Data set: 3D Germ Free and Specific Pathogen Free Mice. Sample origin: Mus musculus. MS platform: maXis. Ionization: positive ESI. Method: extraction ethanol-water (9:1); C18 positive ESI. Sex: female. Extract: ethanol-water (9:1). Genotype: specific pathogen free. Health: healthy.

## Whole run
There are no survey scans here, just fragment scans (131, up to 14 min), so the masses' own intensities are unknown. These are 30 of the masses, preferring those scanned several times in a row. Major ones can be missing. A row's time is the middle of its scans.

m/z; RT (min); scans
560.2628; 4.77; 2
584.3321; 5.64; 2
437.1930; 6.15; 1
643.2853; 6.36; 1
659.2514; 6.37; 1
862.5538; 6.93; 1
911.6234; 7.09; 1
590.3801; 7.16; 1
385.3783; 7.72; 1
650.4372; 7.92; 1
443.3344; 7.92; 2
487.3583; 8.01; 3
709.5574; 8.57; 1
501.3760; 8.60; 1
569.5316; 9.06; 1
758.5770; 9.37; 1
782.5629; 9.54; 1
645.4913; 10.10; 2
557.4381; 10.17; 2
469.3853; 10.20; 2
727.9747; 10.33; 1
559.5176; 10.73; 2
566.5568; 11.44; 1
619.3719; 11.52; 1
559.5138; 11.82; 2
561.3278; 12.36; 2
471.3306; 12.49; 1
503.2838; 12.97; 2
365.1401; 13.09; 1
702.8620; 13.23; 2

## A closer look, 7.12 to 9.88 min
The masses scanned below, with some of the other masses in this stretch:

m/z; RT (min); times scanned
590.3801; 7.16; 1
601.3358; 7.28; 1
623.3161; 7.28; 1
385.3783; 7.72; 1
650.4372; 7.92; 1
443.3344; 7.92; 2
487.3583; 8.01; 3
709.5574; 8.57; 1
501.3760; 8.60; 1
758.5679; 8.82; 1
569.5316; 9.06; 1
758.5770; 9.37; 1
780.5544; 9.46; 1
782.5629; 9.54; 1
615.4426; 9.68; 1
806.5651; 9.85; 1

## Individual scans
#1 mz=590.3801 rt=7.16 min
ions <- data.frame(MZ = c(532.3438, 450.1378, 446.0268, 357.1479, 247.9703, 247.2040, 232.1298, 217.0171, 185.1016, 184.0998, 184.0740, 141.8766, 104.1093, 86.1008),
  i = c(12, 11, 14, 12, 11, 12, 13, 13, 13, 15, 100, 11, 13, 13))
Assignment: A weak lead: PC 22:2, C30H56NO8P, [M+H]+.

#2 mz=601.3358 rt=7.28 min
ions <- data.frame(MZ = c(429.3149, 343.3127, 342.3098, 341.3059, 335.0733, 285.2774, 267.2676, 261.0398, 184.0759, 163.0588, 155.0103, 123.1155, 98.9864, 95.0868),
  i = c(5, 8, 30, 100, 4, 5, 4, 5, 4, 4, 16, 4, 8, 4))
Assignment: Probably LPI 18:0, C27H53O12P, as [M+H]+. Confidence 0.74.
Annotated peaks: m/z 155.0103 C3H8O5P+; m/z 261.0398 C13H9O6+; m/z 267.2676 C18H35O+; m/z 285.2774 C18H37O2+; m/z 341.3059 C21H41O3+; m/z 429.3149 C24H46O4P+

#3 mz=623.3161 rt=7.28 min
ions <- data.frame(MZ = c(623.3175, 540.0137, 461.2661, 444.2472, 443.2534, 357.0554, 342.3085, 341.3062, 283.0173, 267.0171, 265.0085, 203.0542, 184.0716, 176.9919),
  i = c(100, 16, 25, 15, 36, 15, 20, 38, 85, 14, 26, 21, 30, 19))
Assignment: Comes out with scan 2, and together they fit one molecule, C27H53O12P, as [M+H]+ there and [M+Na]+ here. Without that clue: Precursor loses C6H10O5 to 461.2661, C6H12O6 to 443.2534.

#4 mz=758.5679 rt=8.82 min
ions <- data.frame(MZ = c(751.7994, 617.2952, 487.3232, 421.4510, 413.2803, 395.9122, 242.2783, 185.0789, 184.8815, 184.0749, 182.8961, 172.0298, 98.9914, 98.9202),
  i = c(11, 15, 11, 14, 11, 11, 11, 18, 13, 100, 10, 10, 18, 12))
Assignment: [M+H]+ of PC 34:2, C42H80NO8P (rule-based lipid annotation).
Annotated peaks: m/z 184.0749 C12H10NO+; m/z 413.2803 C23H42O4P+

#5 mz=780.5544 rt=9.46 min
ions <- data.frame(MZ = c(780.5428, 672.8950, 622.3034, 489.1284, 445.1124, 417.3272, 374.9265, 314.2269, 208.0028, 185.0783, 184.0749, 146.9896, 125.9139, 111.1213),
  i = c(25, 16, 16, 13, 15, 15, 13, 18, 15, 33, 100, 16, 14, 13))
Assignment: [M+H]+ of PC 36:5, C44H78NO8P (rule-based lipid annotation).
Annotated peaks: m/z 184.0749 C12H10NO+

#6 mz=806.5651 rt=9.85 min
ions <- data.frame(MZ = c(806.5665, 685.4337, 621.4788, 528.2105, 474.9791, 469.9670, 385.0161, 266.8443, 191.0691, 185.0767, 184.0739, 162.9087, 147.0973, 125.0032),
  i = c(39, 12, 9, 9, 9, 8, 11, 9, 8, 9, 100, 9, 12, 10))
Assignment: Lipid: PC 38:6 (C46H80NO8P, [M+H]+).
Annotated peaks: m/z 184.0739 C5H15NO4P+; m/z 191.0691 C11H11O3+; m/z 806.5665 C46H81NO8P+ precursor

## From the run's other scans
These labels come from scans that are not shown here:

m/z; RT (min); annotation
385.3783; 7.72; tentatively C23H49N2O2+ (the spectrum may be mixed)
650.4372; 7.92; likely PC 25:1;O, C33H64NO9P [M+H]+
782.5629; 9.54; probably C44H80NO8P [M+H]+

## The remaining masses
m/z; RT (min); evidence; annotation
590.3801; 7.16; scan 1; tentatively PC 22:2, C30H56NO8P [M+H]+
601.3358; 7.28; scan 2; likely LPI 18:0, C27H53O12P [M+H]+
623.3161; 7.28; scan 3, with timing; probably [M+Na]+ of the molecule that gives 601.3358 (likely LPI 18:0)
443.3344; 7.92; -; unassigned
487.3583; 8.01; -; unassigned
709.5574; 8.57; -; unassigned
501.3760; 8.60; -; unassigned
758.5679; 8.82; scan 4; PC 34:2, C42H80NO8P [M+H]+
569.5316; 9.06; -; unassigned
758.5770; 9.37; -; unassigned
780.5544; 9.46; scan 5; PC 36:5, C44H78NO8P [M+H]+
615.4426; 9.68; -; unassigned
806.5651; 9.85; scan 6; PC 38:6, C46H80NO8P [M+H]+

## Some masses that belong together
- At 7.28 min, 2 masses probably come from one molecule, likely LPI 18:0 (C27H53O12P): 601.3358 [M+H]+ and 623.3161 [M+Na]+.